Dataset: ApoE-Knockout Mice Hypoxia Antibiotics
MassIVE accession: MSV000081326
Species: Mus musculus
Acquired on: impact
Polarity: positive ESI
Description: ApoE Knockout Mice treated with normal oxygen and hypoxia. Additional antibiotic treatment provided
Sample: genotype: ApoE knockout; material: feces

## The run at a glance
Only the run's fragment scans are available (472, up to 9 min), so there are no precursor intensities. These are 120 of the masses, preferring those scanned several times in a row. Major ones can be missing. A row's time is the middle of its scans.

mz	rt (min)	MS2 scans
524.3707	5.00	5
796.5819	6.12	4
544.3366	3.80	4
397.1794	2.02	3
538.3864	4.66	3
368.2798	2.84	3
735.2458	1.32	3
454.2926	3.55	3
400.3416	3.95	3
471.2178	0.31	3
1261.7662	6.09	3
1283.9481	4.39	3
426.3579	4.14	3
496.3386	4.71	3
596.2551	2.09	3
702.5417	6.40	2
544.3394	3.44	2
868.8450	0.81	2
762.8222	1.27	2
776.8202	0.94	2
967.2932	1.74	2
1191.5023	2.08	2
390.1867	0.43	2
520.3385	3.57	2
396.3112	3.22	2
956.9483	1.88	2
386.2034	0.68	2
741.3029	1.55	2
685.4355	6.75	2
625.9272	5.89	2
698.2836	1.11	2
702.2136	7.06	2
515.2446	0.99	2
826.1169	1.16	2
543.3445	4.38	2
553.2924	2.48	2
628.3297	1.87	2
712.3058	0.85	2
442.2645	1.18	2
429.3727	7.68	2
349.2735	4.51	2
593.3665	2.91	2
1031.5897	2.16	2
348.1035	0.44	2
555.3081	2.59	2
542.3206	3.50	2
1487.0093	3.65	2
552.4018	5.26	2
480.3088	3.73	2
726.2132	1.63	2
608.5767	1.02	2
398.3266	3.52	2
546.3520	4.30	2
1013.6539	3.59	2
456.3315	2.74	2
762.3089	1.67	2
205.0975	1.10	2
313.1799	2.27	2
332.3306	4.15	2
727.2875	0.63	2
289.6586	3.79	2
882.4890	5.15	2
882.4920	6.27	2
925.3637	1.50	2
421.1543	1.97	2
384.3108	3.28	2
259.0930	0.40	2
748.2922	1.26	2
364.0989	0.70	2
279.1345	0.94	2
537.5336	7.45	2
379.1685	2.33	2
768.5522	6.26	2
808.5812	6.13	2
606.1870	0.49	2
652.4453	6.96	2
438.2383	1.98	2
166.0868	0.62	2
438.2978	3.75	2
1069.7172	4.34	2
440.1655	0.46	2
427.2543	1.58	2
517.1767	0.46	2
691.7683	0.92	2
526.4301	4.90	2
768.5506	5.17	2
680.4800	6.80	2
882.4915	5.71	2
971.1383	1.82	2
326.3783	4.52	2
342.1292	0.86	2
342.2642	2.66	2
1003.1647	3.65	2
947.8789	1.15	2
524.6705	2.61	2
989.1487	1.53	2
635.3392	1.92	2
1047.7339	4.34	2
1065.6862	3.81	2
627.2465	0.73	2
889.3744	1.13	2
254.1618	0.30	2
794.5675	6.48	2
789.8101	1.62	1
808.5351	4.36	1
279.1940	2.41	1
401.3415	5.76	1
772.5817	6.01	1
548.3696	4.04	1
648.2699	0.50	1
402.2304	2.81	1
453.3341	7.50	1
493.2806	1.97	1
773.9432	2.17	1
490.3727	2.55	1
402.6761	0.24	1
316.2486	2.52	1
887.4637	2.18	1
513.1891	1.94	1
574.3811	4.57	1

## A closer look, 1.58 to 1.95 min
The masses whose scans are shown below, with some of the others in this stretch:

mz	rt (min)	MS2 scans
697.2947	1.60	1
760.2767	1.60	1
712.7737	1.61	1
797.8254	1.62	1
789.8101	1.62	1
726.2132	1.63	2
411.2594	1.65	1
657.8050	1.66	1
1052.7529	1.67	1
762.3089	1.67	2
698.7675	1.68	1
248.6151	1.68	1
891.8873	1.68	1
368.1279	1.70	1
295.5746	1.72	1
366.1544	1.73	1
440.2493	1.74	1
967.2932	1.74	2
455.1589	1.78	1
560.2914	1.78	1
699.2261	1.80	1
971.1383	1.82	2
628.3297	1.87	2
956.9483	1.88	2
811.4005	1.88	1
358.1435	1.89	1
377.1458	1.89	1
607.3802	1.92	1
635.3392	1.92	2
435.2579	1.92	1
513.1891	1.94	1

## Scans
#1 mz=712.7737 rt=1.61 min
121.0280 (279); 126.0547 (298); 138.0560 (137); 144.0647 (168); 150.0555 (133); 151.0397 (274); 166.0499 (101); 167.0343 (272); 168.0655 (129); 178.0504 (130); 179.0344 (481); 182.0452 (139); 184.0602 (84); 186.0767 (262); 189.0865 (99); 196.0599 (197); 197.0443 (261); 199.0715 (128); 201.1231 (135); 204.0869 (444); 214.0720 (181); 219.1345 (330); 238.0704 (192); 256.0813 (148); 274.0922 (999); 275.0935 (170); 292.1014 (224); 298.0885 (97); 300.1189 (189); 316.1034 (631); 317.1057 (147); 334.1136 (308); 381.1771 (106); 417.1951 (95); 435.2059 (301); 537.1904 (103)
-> Low-mass fragments fit 144.0647 C6H10NO3+.

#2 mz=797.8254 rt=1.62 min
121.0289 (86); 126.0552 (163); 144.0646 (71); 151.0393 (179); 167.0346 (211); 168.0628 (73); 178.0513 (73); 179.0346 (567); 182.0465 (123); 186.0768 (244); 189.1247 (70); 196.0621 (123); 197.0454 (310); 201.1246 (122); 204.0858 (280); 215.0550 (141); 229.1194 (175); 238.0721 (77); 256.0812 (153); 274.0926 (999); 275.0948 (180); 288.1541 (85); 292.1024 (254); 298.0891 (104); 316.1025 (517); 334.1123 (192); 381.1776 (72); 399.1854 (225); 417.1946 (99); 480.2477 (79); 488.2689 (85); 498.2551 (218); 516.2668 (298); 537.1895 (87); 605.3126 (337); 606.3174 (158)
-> Low-mass fragments fit 144.0646 C6H10NO3+, 126.0552 C6H8NO2+.

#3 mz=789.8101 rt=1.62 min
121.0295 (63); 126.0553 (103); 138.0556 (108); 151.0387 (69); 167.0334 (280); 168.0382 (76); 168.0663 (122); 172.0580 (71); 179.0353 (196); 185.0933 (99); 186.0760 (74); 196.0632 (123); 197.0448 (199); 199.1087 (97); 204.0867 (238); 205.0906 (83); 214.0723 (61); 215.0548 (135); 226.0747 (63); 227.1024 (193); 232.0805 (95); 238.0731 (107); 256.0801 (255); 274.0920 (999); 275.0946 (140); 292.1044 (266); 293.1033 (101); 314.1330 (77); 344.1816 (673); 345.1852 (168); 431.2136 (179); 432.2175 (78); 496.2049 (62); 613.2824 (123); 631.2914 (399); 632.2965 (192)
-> Low-mass fragments fit 168.0663 C8H10NO3+, 138.0556 C7H8NO2+, 126.0553 C6H8NO2+.

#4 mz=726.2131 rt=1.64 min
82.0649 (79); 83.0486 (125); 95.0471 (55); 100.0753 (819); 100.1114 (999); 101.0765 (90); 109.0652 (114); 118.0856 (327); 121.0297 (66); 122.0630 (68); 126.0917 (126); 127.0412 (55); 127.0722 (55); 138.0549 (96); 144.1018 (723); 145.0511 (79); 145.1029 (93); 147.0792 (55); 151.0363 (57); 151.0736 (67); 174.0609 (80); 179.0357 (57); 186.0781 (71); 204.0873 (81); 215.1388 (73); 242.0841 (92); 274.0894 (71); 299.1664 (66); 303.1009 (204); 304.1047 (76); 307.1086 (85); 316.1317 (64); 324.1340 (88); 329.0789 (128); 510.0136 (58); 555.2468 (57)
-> Low-mass fragments fit 126.0917 C7H12NO+, 118.0856 C5H12NO2+, 109.0652 C7H9O+, 100.1114 C6H14N+, 82.0649 C5H8N+.

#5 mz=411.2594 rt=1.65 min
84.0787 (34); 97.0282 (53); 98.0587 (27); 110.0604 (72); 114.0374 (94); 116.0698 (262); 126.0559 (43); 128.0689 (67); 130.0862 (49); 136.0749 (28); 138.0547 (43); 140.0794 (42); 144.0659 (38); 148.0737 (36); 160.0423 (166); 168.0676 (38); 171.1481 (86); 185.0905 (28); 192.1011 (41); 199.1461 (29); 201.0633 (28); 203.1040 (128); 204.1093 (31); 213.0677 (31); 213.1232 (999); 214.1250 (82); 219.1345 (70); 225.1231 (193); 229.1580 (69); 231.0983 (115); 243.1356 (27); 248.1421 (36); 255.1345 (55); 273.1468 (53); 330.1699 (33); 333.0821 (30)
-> [M+H]+ of C20H34N4O5; a weak lead is CC(C)C(N)C(=O)NC(C(=O)N1CCCC1C(=O)N1CCCC1C(=O)O)C(C)C or something close to it. (p = 0.69).
Assigned peaks:
  273.1468 C17H21O3+
  255.1345 C12H19N2O4+ loss of C8H16N2O
  231.0983 C9H15N2O5+ loss of C11H20N2
  229.1580 C16H21O+ loss of C4H14N4O4
  225.1231 C11H17N2O3+ loss of C9H18N2O2
  219.1345 C9H19N2O4+ loss of C11H16N2O
  213.1232 C10H17N2O3+ loss of C10H18N2O2
  203.1040 C11H13N3O+•
  192.1011 C11H14NO2+
  171.1481 C9H19N2O+
  138.0547 C7H8NO2+
  130.0862 C6H12NO2+
  116.0698 C5H10NO2+
  110.0604 C6H8NO+
  97.0282 C5H5O2+

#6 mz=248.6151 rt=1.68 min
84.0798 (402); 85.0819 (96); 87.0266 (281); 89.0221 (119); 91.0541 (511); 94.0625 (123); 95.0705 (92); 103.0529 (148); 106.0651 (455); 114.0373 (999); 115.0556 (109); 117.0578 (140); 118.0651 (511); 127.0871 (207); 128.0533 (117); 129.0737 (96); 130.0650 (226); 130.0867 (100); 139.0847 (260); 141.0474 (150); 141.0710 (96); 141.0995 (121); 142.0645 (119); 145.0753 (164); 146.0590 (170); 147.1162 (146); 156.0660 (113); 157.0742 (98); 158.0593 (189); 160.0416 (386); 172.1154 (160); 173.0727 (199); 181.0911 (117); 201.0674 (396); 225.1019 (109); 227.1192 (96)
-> Unknown.

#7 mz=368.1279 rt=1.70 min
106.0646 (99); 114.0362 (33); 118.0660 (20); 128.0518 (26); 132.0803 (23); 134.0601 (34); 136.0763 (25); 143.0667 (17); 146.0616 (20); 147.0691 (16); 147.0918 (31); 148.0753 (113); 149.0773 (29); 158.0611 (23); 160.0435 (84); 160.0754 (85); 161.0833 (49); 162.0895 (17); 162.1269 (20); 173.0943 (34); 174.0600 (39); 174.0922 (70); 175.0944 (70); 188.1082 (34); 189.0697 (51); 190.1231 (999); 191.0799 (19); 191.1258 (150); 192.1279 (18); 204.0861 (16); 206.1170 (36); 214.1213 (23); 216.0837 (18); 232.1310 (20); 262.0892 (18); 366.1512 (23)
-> Tentative composition C16H22N3O5S+. (p = 0.68).
Candidates for C16H21N3O5S [M+H]+, with the chance of each:
  0.39 CC1(C)SC(C(NC(=O)C(N)c2ccccc2)C(=O)O)NC1C(=O)O
  0.03 CC1(C)SC(C(NC(=O)C(N)c2ccccc2)C2OO2)NC1C(=O)O
  0.03 CC(C)(S)C(N=CC(NC(=O)C(N)c1ccccc1)C(=O)O)C(=O)O (in silico)
  0.55 something else
Assigned peaks:
  190.1231 C12H16NO+ loss of C4H6N2O4S
  174.0922 C11H12NO+ loss of C5H10N2O4S
  160.0754 C10H10NO+
  160.0435 C6H10NO2S+
  148.0753 C9H10NO+
  106.0646 C7H8N+

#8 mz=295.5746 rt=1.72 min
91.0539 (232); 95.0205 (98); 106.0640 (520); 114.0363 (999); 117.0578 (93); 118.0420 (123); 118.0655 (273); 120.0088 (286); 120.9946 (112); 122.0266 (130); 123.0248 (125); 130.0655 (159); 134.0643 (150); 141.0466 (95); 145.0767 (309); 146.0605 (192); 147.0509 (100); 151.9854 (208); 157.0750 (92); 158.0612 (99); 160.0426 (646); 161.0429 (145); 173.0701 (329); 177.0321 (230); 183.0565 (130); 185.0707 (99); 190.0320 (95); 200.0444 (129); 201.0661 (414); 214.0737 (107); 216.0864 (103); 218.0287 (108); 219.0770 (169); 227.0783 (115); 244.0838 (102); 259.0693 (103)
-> Low-mass fragments fit 91.0539 C7H7+.

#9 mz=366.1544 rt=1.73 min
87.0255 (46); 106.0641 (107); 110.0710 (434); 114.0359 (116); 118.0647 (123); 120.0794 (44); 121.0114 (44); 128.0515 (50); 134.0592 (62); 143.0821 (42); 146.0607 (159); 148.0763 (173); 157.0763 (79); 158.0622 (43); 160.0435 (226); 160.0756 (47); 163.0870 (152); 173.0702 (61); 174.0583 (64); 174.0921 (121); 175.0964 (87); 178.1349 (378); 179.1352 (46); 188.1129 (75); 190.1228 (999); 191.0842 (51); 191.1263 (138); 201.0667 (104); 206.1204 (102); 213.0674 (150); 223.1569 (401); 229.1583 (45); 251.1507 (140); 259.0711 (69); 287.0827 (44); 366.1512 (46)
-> Tentative composition C18H24NO7+. (p = 0.71).
Candidates for C18H23NO7 [M+H]+, with the chance of each:
  0.10 CC(C)CC1=CC2C(OC(=O)C3OC(O)(CO)C(O)C3O)=CN=C2C=C1
  0.90 something else
Assigned peaks:
  366.1512 C18H24NO7+ (precursor)
  251.1507 C14H21NO3+•
  229.1583 C16H21O+ loss of C2H3NO6
  223.1569 C13H21NO2+•
  190.1228 C12H16NO+ loss of C6H8O6
  178.1349 C12H18O+•
  175.0964 C8H15O4+ loss of C10H9NO3
  174.0921 C11H12NO+ loss of C7H12O6
  160.0756 C10H10NO+
  148.0763 C9H10NO+
  146.0607 C9H8NO+
  134.0592 C8H8NO+
  118.0647 C8H8N+
  106.0641 C7H8N+

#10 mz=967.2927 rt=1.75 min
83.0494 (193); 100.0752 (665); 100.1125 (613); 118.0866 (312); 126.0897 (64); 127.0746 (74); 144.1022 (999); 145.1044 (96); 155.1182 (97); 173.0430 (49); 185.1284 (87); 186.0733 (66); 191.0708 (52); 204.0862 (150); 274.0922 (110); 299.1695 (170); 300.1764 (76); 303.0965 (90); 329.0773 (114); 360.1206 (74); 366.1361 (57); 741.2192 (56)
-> Low-mass fragments fit 155.1182 C8H15N2O+, 144.1022 C7H14NO2+, 118.0866 C5H12NO2+, 100.1125 C6H14N+, 83.0494 C5H7O+.

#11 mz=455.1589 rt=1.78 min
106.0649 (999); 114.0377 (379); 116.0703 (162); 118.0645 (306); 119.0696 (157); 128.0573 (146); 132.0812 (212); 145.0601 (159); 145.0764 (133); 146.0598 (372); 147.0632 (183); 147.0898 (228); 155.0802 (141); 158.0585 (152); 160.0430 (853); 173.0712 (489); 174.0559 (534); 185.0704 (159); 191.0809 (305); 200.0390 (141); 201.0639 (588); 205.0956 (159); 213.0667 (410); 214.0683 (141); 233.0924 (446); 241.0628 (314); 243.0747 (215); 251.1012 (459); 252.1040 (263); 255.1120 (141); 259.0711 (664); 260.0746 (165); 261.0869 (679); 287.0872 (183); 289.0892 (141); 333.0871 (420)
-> Ion C19H27N4O7S+, likely [M+H]+ of C19H26N4O7S; structure open. (p = 0.80).
Candidates for C19H26N4O7S [M+H]+, with the chance of each:
  0.15 CC1(C)SC(C(NC(=O)C(N)c2ccccc2)C(=O)NC(CO)C(=O)O)NC1C(=O)O (in silico)
  0.85 something else
Assigned peaks:
  333.0871 C11H17N4O6S+ loss of C8H10O
  289.0892 C16H17O3S+ loss of C3H10N4O4
  287.0872 C11H15N2O7+ loss of C8H12N2S
  251.1012 C12H15N2O4+
  243.0747 C5H15N4O5S+
  241.0628 C10H13N2O3S+
  233.0924 C12H13N2O3+
  191.0809 C10H11N2O2+
  174.0559 C10H8NO2+
  173.0712 C10H9N2O+
  160.0430 C6H10NO2S+
  158.0585 C8H6N4+•
  146.0598 C9H8NO+
  145.0764 C9H9N2+
  145.0601 C5H9N2O3+
  132.0812 C9H10N+
  119.0696 C5H11O3+
  118.0645 C8H8N+
  116.0703 C5H10NO2+
  114.0377 C5H8NS+
  106.0649 C7H8N+

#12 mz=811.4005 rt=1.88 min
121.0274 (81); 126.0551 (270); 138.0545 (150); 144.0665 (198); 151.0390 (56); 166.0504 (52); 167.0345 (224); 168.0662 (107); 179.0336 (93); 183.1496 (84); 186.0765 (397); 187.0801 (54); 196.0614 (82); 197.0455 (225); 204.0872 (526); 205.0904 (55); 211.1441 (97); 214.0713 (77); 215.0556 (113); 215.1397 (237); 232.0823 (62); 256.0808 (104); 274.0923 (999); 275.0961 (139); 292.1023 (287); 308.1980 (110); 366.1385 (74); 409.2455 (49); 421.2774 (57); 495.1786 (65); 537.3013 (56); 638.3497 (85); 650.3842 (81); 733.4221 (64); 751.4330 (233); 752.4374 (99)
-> Low-mass fragments fit 168.0662 C8H10NO3+, 126.0551 C6H8NO2+.

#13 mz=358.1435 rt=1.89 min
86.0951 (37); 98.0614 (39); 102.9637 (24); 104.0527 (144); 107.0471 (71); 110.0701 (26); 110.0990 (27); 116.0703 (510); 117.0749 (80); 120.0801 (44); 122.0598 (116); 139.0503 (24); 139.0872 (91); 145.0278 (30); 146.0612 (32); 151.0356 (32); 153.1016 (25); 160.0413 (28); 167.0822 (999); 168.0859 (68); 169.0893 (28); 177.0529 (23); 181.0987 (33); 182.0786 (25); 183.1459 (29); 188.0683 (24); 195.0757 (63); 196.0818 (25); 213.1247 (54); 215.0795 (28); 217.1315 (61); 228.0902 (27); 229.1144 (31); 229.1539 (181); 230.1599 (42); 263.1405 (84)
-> Ion C15H24N3O5S+, likely [M+H]+ of C15H23N3O5S; structure open. (p = 0.81).
Candidates, with the chance of each:
  0.20 CSCCC(NC(=O)C1CCC(=O)N1)C(=O)N1CCCC1C(=O)O as [M+H]+ (in silico)
  0.04 Glu-Met-Pro, CSCCC(NC(=O)C(N)CCC(=O)O)C(=O)N1CCCC1C(=O)O as [M+H-H2O]+
  0.76 something else
Assigned peaks:
  263.1405 C14H19N2O3+ loss of CH5NO2S
  229.1539 C11H21N2O3+ loss of C4H3NO2S
  195.0757 C9H11N2O3+ loss of C6H13NO2S
  167.0822 C8H11N2O2+ loss of C7H13NO3S
  139.0872 C7H11N2O+
  122.0598 C7H8NO+
  120.0801 C8H10N+
  116.0703 C5H10NO2+
  104.0527 C4H10NS+

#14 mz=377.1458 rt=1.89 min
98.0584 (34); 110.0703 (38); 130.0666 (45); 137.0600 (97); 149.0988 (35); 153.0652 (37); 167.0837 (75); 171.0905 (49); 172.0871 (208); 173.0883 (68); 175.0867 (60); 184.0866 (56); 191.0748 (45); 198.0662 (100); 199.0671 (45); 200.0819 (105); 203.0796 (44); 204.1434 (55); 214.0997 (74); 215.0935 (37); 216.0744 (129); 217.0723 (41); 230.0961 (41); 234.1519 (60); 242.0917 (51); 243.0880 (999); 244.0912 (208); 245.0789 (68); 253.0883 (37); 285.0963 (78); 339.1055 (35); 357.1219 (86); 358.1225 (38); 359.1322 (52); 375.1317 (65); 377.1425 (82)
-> Tentatively Riboflavin, Cc1cc2nc3c(=O)[nH]c(=O)nc-3n(CC(O)C(O)C(O)CO)c2cc1C (C17H20N4O6, [M+H]+). (p = 0.58). Likely class: Pteridines and derivatives.
Candidates for C17H20N4O6 [M+H]+, with the chance of each:
  0.58 Riboflavin, Cc1cc2nc3c(=O)[nH]c(=O)nc-3n(CC(O)C(O)C(O)CO)c2cc1C
  0.09 Cc1ccc2c(nc3c(=O)[nH]c(=O)nc-3n2CC(O)C(O)C(O)CO)c1C
  0.33 something else
Assigned peaks:
  377.1425 C17H21N4O6+ (precursor)
  243.0880 C12H11N4O2+ loss of C5H10O4
  242.0917 C13H12N3O2+ loss of C4H9NO4
  217.0723 C10H9N4O2+ loss of C7H12O4
  216.0744 C8H12N2O5+•
  200.0819 C11H10N3O+ loss of C6H11NO5
  198.0662 C11H8N3O+ loss of C6H13NO5
  184.0866 C11H10N3+ loss of C6H11NO6
  175.0867 C10H11N2O+
  172.0871 C10H10N3+
  137.0600 C8H9O2+

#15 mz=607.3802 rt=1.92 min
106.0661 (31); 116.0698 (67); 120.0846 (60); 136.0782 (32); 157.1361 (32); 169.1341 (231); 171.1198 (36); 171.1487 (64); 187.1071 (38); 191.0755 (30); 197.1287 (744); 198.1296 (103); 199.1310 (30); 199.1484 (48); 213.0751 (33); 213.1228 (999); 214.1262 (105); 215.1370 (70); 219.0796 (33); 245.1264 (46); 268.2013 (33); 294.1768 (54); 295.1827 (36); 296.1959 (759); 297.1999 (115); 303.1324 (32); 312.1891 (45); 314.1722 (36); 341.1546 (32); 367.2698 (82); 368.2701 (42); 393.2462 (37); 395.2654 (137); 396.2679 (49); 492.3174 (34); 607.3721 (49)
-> [M+H]+ of C30H50N6O7; a weak lead is CC(C)C(NC(=O)C1CCCN1)C(=O)NC(C(=O)NC(C(=O)N1CCCC1C(=O)N1CCCC1C(=O)O)C(C)C)C(C)C or something close to it. (p = 0.63).
Assigned peaks:
  395.2654 C20H35N4O4+
  368.2701 C23H34N3O+
  296.1959 C15H26N3O3+
  294.1768 C10H24N5O5+
  213.1228 C10H17N2O3+
  199.1484 C15H19+
  197.1287 C10H17N2O2+
  171.1487 C9H19N2O+
  169.1341 C9H17N2O+
  116.0698 C5H10NO2+

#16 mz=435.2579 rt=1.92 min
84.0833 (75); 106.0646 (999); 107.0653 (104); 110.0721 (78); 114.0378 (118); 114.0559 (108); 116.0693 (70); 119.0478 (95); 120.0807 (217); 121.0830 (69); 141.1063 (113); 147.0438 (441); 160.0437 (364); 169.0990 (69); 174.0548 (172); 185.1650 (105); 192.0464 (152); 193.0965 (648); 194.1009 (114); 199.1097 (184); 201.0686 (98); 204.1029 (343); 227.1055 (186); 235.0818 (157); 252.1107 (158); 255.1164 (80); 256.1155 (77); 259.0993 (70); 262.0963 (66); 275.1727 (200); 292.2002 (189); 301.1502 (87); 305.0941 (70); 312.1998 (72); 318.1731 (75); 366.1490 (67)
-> Low-mass fragments fit 120.0807 C8H10N+, 114.0559 C5H8NO2+, 106.0646 C7H8N+.

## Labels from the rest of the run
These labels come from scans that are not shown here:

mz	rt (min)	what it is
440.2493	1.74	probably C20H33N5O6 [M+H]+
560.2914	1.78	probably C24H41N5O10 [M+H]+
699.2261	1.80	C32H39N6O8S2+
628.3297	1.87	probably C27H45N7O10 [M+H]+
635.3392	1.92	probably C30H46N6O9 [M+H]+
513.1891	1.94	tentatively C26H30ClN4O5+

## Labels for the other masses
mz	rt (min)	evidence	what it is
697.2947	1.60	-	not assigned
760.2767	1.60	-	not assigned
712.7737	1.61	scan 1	not assigned
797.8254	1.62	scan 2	not assigned
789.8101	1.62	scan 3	not assigned
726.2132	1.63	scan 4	not assigned
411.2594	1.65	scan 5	tentatively CC(C)C(N)C(=O)NC(C(=O)N1CCCC1C(=O)N1CCCC1C(=O)O)C(C)C or an isomer, C20H34N4O5 [M+H]+
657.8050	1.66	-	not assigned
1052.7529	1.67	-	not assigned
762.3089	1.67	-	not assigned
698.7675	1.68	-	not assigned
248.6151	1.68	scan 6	not assigned
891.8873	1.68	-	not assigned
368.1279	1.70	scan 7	tentatively C16H22N3O5S+
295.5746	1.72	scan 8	not assigned
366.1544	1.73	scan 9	tentatively C18H24NO7+
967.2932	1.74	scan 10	not assigned
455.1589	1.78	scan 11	probably C19H26N4O7S [M+H]+
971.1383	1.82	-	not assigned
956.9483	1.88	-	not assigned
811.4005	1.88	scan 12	not assigned
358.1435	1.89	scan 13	probably C15H23N3O5S [M+H]+
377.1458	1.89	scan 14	tentatively Riboflavin, C17H20N4O6 [M+H]+
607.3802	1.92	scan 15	tentatively CC(C)C(NC(=O)C1CCCN1)C(=O)NC(C(=O)NC(C(=O)N1CCCC1C(=O)N1CCCC1C(=O)O)C(C)C)C(C)C or an isomer, C30H50N6O7 [M+H]+
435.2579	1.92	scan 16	not assigned